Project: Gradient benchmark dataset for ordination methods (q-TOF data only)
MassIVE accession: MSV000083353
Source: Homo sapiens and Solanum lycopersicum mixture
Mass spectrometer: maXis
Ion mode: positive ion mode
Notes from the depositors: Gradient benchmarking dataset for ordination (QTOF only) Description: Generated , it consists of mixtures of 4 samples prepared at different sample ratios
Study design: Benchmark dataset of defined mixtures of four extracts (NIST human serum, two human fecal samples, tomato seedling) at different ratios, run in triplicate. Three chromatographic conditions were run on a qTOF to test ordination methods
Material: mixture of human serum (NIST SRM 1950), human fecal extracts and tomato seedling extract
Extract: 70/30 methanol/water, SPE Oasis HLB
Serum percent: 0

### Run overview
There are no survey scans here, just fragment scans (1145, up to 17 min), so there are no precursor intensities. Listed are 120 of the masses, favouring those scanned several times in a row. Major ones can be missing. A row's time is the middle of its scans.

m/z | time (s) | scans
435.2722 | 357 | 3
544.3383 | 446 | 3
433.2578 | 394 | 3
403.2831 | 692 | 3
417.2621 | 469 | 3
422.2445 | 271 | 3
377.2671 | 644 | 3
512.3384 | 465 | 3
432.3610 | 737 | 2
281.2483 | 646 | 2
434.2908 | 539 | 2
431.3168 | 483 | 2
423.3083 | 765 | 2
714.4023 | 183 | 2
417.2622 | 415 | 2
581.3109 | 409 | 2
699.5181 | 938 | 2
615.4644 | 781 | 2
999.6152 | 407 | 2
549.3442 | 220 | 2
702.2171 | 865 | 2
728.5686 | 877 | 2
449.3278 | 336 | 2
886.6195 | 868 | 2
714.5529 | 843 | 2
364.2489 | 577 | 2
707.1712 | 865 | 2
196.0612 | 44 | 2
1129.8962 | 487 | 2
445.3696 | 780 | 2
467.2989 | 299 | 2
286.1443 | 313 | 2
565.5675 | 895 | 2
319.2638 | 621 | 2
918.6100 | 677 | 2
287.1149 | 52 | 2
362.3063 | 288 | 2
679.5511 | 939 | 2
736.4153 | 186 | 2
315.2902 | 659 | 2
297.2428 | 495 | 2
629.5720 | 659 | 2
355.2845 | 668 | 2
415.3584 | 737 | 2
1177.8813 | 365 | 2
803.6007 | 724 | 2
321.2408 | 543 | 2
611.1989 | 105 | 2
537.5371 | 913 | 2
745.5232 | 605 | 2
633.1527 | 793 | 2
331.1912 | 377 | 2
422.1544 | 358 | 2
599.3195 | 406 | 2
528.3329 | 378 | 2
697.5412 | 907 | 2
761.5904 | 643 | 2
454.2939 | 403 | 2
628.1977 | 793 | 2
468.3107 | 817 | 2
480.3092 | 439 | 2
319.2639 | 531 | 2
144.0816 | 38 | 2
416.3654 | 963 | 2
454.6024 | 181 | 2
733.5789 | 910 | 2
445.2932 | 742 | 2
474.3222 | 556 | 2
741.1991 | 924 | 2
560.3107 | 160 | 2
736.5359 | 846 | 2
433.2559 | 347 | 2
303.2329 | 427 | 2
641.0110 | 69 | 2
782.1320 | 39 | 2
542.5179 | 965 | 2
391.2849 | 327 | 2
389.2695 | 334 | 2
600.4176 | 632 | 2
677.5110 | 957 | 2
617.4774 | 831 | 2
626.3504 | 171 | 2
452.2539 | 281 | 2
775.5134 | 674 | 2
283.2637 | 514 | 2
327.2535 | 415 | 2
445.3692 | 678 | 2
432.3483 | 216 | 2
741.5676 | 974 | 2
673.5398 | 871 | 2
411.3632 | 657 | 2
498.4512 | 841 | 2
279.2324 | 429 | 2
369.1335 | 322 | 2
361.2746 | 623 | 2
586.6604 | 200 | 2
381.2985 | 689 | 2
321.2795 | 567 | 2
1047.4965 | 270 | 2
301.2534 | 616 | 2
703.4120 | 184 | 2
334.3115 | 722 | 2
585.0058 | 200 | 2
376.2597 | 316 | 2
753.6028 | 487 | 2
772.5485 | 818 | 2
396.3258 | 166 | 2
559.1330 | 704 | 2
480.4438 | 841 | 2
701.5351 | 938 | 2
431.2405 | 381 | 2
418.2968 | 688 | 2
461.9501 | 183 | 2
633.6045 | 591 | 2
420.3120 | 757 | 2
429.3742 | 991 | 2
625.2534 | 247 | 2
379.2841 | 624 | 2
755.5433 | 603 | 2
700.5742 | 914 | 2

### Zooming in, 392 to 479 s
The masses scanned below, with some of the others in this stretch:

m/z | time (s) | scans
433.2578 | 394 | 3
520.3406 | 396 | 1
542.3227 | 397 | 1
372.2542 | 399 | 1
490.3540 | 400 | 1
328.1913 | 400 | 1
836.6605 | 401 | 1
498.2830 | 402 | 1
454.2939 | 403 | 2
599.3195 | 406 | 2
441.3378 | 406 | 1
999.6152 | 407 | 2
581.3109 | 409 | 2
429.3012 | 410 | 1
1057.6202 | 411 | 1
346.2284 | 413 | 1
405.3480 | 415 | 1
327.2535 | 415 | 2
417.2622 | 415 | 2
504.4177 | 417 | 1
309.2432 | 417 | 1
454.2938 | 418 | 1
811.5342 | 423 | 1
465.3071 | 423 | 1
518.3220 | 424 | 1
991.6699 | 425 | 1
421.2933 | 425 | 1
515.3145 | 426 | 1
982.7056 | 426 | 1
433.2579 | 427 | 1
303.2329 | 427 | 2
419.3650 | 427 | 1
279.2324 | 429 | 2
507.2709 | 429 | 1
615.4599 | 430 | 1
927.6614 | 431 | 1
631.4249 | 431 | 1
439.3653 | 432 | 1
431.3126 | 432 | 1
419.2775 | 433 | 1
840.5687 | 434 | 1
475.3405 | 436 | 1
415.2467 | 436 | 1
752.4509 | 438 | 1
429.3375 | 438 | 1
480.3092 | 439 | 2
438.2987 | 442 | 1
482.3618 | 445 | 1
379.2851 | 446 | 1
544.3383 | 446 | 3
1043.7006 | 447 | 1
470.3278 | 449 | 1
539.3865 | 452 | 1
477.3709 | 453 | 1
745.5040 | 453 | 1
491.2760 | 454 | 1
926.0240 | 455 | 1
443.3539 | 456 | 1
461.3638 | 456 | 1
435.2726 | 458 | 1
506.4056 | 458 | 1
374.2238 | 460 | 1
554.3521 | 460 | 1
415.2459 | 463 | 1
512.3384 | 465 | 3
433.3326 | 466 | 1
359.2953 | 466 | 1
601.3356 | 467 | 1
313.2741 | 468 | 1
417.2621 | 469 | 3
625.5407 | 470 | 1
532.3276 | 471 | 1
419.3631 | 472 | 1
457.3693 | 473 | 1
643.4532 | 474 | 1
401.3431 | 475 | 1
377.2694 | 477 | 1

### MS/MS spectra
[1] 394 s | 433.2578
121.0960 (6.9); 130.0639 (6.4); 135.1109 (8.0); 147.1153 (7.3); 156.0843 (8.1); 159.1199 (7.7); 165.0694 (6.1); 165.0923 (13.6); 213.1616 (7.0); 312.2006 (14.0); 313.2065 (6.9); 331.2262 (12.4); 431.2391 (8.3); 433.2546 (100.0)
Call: Ion formula probably C23H38NaO6+. This scan alone may not settle the call.

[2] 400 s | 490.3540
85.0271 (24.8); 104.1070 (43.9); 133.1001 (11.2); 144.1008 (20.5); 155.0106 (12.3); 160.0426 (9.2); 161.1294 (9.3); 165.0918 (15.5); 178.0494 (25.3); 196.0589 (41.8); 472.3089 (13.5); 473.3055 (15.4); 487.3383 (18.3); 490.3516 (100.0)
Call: Ion formula probably C29H48NO5+.

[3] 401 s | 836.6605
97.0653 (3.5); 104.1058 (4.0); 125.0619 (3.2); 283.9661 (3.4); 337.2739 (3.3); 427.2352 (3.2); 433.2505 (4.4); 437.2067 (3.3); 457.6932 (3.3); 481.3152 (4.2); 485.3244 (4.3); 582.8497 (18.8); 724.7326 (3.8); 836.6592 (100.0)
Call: By mass alone: 97.0653 C6H9O+.

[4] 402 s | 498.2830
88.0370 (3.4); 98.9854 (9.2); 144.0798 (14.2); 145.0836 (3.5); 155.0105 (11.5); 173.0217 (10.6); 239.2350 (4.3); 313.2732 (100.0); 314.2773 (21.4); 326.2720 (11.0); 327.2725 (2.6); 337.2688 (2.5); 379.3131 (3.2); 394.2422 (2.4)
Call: Composition C22H45NO9P+; not identified further.
Fragment ions: m/z 155.0105 C3H8O5P+; m/z 173.0217 C3H10O6P+; m/z 313.2732 C19H37O3+

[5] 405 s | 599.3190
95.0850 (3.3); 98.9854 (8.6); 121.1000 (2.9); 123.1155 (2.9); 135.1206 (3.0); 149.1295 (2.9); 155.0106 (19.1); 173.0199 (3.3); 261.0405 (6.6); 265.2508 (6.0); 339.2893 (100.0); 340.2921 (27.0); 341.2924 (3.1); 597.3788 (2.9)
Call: Tentatively the lipid LPI 18:1 (C27H51O12P, [M+H]+). This scan alone may not settle the call.
Fragment ions: m/z 155.0106 C3H8O5P+; m/z 261.0405 C13H9O6+; m/z 339.2893 C21H39O3+

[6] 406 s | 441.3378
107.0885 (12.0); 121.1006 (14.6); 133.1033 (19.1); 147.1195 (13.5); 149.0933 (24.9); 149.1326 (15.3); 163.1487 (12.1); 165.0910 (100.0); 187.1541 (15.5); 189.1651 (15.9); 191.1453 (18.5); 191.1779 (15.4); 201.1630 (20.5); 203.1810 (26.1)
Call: Composition C29H45O3+; not identified further.

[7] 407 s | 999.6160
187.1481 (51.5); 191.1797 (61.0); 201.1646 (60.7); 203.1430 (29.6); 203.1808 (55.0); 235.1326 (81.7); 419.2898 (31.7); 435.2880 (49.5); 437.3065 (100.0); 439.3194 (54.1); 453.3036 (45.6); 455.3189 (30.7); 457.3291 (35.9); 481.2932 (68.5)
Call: Not annotated.

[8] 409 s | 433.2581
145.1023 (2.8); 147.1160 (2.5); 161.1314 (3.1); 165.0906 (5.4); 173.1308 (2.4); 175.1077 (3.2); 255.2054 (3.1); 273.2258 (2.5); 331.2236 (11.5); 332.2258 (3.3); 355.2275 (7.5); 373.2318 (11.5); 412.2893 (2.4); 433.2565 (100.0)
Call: Ion formula probably C23H38NaO6+. This scan alone may not settle the call.

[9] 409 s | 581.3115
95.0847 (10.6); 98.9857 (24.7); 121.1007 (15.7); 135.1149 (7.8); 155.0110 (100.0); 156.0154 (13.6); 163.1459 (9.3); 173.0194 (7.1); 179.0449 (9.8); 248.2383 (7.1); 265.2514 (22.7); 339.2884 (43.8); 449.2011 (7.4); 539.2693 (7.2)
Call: Elutes with scan 5, and together they fit one molecule, C27H51O12P, as [M+H]+ there and [M+H-H2O]+ here. That would make the ion C27H50O11P+.
Fragment ions: m/z 95.0847 C7H11+; m/z 121.1007 C9H13+; m/z 155.0110 C3H8O5P+; m/z 339.2884 C21H39O3+

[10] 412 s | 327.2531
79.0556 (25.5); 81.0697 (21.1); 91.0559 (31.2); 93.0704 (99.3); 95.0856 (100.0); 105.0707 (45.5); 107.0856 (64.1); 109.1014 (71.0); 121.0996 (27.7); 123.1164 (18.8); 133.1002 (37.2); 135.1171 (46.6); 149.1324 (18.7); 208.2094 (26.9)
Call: C19H35O4+; most likely C19H34O4 as [M+H]+. No structure assigned.
Fragment ions: m/z 81.0697 C6H9+; m/z 93.0704 C7H9+; m/z 95.0856 C7H11+; m/z 105.0707 C8H9+; m/z 107.0856 C8H11+; m/z 109.1014 C8H13+; m/z 123.1164 C9H15+; m/z 135.1171 C10H15+; m/z 149.1324 C11H17+

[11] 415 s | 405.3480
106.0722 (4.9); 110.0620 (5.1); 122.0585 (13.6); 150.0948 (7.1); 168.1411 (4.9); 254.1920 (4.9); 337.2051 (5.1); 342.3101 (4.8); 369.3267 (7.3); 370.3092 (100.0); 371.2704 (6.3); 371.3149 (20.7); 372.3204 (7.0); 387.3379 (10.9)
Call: Composition C25H45N2O2+; not identified further.
Fragment ions: m/z 369.3267 C25H41N2+; m/z 370.3092 C25H40NO+; m/z 387.3379 C25H43N2O+

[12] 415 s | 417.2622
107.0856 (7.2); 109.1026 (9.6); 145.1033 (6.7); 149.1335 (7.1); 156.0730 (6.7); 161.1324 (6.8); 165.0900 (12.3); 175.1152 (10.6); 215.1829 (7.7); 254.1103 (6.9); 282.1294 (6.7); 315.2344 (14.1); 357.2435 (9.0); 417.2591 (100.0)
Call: Ion formula probably C23H38NaO5+.

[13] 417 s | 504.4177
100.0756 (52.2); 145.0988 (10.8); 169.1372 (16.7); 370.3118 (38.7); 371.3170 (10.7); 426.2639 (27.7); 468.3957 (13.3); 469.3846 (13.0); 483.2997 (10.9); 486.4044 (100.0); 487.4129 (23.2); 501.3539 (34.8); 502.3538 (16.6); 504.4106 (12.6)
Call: Candidate ion formulas, none certain: C30H54N3O3+ 0.61. The first would be C30H53N3O3 as [M+H]+. If C30H54N3O3+: assigned product ions: 486.4044 C30H52N3O2+, 468.3957 C30H50N3O+, 370.3118 C25H40NO+, 100.0756 C5H10NO+. Precursor loses 2 H2O to 468.3957.

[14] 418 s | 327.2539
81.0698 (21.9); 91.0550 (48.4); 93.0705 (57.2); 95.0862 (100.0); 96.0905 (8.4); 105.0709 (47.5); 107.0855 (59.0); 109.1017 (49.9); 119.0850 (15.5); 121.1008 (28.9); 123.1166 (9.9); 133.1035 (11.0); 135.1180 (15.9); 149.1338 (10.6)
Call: C19H35O4+; most likely C19H34O4 as [M+H]+. No structure assigned.
Fragment ions: m/z 81.0698 C6H9+; m/z 91.0550 C7H7+; m/z 93.0705 C7H9+; m/z 95.0862 C7H11+; m/z 105.0709 C8H9+; m/z 107.0855 C8H11+; m/z 109.1017 C8H13+; m/z 119.0850 C9H11+; m/z 121.1008 C9H13+; m/z 123.1166 C9H15+

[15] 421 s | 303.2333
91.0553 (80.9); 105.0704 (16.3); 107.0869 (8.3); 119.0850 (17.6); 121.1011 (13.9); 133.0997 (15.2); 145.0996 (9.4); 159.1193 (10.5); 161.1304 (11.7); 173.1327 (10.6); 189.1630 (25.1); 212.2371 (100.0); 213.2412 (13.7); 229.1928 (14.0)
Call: By mass alone: 173.1327 C13H17+, 121.1011 C9H13+, 119.0850 C9H11+, 105.0704 C8H9+.

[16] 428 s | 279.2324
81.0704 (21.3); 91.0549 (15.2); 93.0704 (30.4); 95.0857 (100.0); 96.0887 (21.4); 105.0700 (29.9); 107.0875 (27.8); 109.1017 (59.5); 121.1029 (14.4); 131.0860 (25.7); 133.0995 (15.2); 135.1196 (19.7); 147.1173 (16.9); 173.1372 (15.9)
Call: Probably FA 18:3, C18H30O2, as [M+H]+.
Fragment ions: m/z 81.0704 C6H9+; m/z 91.0549 C7H7+; m/z 93.0704 C7H9+; m/z 95.0857 C7H11+; m/z 105.0700 C8H9+; m/z 109.1017 C8H13+; m/z 131.0860 C10H11+; m/z 147.1173 C11H15+

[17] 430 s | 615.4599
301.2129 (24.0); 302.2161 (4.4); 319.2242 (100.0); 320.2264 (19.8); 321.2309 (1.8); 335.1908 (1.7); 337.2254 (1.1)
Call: Composition C36H64NaO6+; not identified further.
Fragment ions: m/z 301.2129 C18H30NaO2+; m/z 319.2242 C18H32NaO3+

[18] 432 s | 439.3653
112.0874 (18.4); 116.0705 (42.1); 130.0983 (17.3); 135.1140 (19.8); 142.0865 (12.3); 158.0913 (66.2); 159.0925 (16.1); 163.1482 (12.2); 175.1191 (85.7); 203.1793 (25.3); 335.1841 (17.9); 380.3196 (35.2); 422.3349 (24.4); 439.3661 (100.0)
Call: C24H47N4O3+; most likely C24H46N4O3 as [M+H]+. No structure assigned. Likely class: Carboxylic acids and derivatives.
Fragment ions: m/z 112.0874 C5H10N3+; m/z 116.0705 C5H10NO2+; m/z 130.0983 C5H12N3O+; m/z 142.0865 C7H12NO2+; m/z 163.1482 C12H19+; m/z 175.1191 C6H15N4O2+; m/z 203.1793 C15H23+; m/z 439.3661 precursor

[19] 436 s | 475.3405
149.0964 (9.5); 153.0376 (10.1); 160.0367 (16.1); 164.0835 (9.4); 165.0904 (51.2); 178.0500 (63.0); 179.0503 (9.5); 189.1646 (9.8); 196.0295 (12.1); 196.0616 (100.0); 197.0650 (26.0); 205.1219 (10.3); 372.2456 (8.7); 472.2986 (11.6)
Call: Ion formula probably C29H47O5+. This scan alone may not settle the call. Some main peaks are unassigned, so the spectrum may be mixed.

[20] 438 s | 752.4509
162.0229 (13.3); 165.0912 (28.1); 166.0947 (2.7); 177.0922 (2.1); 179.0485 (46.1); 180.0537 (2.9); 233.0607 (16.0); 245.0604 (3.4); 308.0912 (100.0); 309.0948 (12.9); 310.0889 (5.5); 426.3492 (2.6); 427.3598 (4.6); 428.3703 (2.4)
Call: C39H66N3O9S+; most likely C39H65N3O9S as [M+H]+. No structure assigned.
Fragment ions: m/z 162.0229 C5H8NO3S+; m/z 165.0912 C10H13O2+; m/z 233.0607 C16H9O2+; m/z 427.3598 C26H51O2S+

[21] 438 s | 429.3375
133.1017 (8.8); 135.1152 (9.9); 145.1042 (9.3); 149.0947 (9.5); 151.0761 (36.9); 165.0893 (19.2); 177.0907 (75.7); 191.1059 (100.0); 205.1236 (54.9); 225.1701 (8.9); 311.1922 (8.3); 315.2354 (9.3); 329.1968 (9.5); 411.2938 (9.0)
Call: Composition C28H45O3+; not identified further.
Fragment ions: m/z 133.1017 C10H13+; m/z 151.0761 C9H11O2+; m/z 177.0907 C11H13O2+; m/z 191.1059 C12H15O2+

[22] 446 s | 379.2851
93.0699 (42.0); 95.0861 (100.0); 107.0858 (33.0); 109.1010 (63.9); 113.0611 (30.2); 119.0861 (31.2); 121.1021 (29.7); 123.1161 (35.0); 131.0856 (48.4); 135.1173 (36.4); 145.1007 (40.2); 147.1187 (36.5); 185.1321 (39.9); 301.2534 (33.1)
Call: Composition C23H39O4+; not identified further.
Fragment ions: m/z 93.0699 C7H9+; m/z 95.0861 C7H11+; m/z 107.0858 C8H11+; m/z 109.1010 C8H13+; m/z 119.0861 C9H11+; m/z 121.1021 C9H13+; m/z 123.1161 C9H15+; m/z 131.0856 C10H11+; m/z 135.1173 C10H15+; m/z 145.1007 C11H13+; m/z 185.1321 C14H17+; m/z 301.2534 C21H33O+

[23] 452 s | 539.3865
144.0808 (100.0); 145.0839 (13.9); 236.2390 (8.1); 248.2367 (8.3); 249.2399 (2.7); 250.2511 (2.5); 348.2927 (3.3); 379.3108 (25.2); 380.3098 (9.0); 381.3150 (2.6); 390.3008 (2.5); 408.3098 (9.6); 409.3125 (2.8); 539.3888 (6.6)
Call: C33H51N2O4+; most likely C33H50N2O4 as [M+H]+. No structure assigned.
Fragment ions: m/z 144.0808 C10H10N+; m/z 248.2367 C17H30N+; m/z 379.3108 C26H39N2+; m/z 408.3098 C24H42NO4+; m/z 539.3888 precursor

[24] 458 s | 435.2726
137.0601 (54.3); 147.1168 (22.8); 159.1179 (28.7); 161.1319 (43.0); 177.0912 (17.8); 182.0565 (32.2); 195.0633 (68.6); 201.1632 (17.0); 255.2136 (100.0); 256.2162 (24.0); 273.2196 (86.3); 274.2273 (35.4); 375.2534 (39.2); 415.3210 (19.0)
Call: Ion formula probably C23H40NaO6+. The call may need more than this one scan.
Fragment ions: m/z 137.0601 C8H9O2+; m/z 147.1168 C11H15+; m/z 161.1319 C12H17+; m/z 177.0912 C11H13O2+; m/z 182.0565 C9H10O4+•; m/z 195.0633 C8H12NaO4+; m/z 201.1632 C15H21+; m/z 273.2196 C17H30NaO+; m/z 375.2534 C23H35O4+

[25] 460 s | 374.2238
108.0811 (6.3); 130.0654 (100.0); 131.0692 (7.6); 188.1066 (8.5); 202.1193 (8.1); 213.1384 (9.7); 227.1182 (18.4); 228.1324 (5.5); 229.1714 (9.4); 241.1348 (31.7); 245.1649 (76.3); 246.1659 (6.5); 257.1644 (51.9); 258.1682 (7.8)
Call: C24H28N3O+; most likely C24H27N3O as [M+H]+. No structure assigned. Likely class: Indoles and derivatives.
Fragment ions: m/z 108.0811 C7H10N+; m/z 130.0654 C9H8N+; m/z 188.1066 C12H14NO+; m/z 213.1384 C14H17N2+; m/z 227.1182 C14H15N2O+; m/z 245.1649 C15H21N2O+; m/z 257.1644 C16H21N2O+

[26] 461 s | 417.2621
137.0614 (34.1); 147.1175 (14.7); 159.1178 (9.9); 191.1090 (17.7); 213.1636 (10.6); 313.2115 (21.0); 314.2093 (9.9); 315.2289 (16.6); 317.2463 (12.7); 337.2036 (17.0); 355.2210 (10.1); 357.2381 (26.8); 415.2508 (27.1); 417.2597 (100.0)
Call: Ion formula probably C23H38NaO5+.

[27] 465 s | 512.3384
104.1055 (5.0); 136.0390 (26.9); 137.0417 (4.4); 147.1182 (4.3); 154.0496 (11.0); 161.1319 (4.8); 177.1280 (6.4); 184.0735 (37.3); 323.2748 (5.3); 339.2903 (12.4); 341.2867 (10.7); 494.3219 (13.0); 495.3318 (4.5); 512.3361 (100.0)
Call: No annotation.

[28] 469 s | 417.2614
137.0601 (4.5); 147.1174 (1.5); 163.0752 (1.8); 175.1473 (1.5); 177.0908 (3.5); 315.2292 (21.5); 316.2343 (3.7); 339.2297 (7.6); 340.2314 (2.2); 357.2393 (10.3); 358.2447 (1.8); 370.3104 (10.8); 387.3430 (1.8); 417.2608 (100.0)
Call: Ion formula probably C23H38NaO5+.
Fragment ions: m/z 137.0601 C8H9O2+; m/z 147.1174 C11H15+; m/z 163.0752 C10H11O2+; m/z 175.1473 C13H19+; m/z 177.0908 C11H13O2+; m/z 315.2292 C19H32NaO2+; m/z 339.2297 C21H32NaO2+; m/z 357.2393 C21H34NaO3+; m/z 417.2608 precursor

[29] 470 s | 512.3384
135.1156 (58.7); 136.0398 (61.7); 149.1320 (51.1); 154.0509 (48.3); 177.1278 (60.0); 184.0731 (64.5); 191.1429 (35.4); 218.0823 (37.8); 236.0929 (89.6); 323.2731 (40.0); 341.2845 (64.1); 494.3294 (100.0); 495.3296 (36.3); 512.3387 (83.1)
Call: By mass alone: 149.1320 C11H17+.

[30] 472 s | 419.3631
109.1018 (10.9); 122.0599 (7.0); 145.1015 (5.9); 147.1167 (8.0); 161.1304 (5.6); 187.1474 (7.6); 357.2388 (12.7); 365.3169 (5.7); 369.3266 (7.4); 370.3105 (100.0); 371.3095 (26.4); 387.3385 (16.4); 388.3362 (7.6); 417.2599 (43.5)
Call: By mass alone: 147.1167 C11H15+, 145.1015 C11H13+, 122.0599 C7H8NO+, 109.1018 C8H13+.

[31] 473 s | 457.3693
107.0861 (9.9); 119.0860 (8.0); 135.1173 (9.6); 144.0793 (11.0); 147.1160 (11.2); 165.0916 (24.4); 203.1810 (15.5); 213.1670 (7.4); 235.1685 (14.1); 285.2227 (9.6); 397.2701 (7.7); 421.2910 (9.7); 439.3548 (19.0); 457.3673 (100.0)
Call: Composition C30H49O3+; not identified further.

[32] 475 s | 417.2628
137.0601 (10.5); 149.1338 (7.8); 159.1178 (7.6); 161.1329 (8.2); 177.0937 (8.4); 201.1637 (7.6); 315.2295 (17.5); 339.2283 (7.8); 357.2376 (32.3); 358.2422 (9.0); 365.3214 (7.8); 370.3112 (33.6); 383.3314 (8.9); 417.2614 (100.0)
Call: Ion formula probably C23H38NaO5+. This scan alone may not settle the call.

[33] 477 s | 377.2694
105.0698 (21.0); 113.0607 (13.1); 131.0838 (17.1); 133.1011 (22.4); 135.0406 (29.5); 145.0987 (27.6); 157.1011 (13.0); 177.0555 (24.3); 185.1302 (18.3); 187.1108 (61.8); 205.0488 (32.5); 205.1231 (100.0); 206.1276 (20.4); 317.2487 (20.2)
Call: Composition C23H37O4+; not identified further.

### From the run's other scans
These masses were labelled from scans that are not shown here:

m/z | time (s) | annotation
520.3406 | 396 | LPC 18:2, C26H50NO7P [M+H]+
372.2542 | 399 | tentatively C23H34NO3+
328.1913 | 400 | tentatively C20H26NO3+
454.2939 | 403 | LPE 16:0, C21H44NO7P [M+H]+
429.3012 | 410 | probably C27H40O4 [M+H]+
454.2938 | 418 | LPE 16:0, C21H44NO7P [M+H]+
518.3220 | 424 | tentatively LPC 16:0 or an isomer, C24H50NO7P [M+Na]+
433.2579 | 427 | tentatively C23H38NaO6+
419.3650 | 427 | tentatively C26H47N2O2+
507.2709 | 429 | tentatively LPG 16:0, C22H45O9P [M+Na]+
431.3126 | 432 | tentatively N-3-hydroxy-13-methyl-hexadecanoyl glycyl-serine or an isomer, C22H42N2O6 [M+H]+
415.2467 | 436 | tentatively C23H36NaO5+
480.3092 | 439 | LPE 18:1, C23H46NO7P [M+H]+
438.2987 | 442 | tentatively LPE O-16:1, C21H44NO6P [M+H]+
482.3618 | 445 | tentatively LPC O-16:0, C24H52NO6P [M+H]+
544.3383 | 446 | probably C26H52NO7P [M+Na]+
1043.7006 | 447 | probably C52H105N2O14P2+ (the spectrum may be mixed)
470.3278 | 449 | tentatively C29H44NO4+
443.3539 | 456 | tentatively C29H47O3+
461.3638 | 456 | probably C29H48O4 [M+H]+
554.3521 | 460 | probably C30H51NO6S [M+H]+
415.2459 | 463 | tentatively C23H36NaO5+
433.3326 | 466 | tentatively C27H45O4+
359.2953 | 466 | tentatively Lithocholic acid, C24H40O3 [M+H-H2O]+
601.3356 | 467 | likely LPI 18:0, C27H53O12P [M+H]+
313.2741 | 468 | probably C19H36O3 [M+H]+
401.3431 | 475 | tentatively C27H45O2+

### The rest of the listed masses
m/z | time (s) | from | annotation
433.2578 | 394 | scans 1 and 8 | tentatively C23H38NaO6+
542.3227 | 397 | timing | probably [M+Na]+ of the molecule that gives 520.3406 (LPC 18:2)
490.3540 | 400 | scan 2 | tentatively C29H48NO5+
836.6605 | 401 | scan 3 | unknown
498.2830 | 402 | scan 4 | C22H45NO9P+
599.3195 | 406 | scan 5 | tentatively LPI 18:1, C27H51O12P [M+H]+
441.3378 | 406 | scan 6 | probably C29H45O3+
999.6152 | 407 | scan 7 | unknown
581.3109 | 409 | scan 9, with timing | probably [M+H-H2O]+ of the molecule that gives 599.3195 (tentatively LPI 18:1)
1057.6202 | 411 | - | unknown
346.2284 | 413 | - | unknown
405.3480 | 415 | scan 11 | C25H45N2O2+
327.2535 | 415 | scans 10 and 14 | probably C19H34O4 [M+H]+
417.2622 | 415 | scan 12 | tentatively C23H38NaO5+
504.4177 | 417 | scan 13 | unknown
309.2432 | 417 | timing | probably [M+H-H2O]+ of the molecule that gives 327.2535 (C19H34O4)
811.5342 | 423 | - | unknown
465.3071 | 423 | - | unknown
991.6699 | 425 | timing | probably [2M+H]+ of the molecule that gives 518.3220 (tentatively LPC 16:0 or an isomer)
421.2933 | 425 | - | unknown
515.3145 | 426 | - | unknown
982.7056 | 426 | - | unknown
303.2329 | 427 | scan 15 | unknown
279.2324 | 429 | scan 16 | likely FA 18:3, C18H30O2 [M+H]+
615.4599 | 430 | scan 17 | C36H64NaO6+
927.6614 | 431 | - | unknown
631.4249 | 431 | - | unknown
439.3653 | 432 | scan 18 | probably C24H46N4O3 [M+H]+
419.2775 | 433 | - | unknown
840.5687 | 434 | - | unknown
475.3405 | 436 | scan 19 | tentatively C29H47O5+ (the spectrum may be mixed)
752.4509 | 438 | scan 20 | probably C39H65N3O9S [M+H]+
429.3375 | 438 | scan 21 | C28H45O3+
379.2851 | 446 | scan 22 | C23H39O4+
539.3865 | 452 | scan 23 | probably C33H50N2O4 [M+H]+
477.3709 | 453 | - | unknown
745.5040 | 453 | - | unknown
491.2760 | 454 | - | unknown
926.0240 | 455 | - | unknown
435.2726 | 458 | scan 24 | tentatively C23H40NaO6+
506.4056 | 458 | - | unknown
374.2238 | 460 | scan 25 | probably C24H27N3O [M+H]+
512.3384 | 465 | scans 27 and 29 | unknown
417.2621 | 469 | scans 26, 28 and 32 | tentatively C23H38NaO5+
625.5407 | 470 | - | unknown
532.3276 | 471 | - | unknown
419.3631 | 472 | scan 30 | unknown
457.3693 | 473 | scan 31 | probably C30H49O3+
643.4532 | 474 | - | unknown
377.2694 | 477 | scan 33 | probably C23H37O4+

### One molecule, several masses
- At 396 s, 2 masses probably come from one molecule, LPC 18:2 (C26H50NO7P): 520.3406 [M+H]+ and 542.3227 [M+Na]+.
- At 406 s, 2 masses probably come from one molecule, tentatively LPI 18:1 (C27H51O12P): 599.3195 [M+H]+ and 581.3109 [M+H-H2O]+.
- At 415 s, 2 masses probably come from one molecule, C19H34O4: 327.2535 [M+H]+ and 309.2432 [M+H-H2O]+.
- At 424 s, 2 masses probably come from one molecule, tentatively LPC 16:0 or an isomer (C24H50NO7P): 518.3220 [M+Na]+ and 991.6699 [2M+H]+.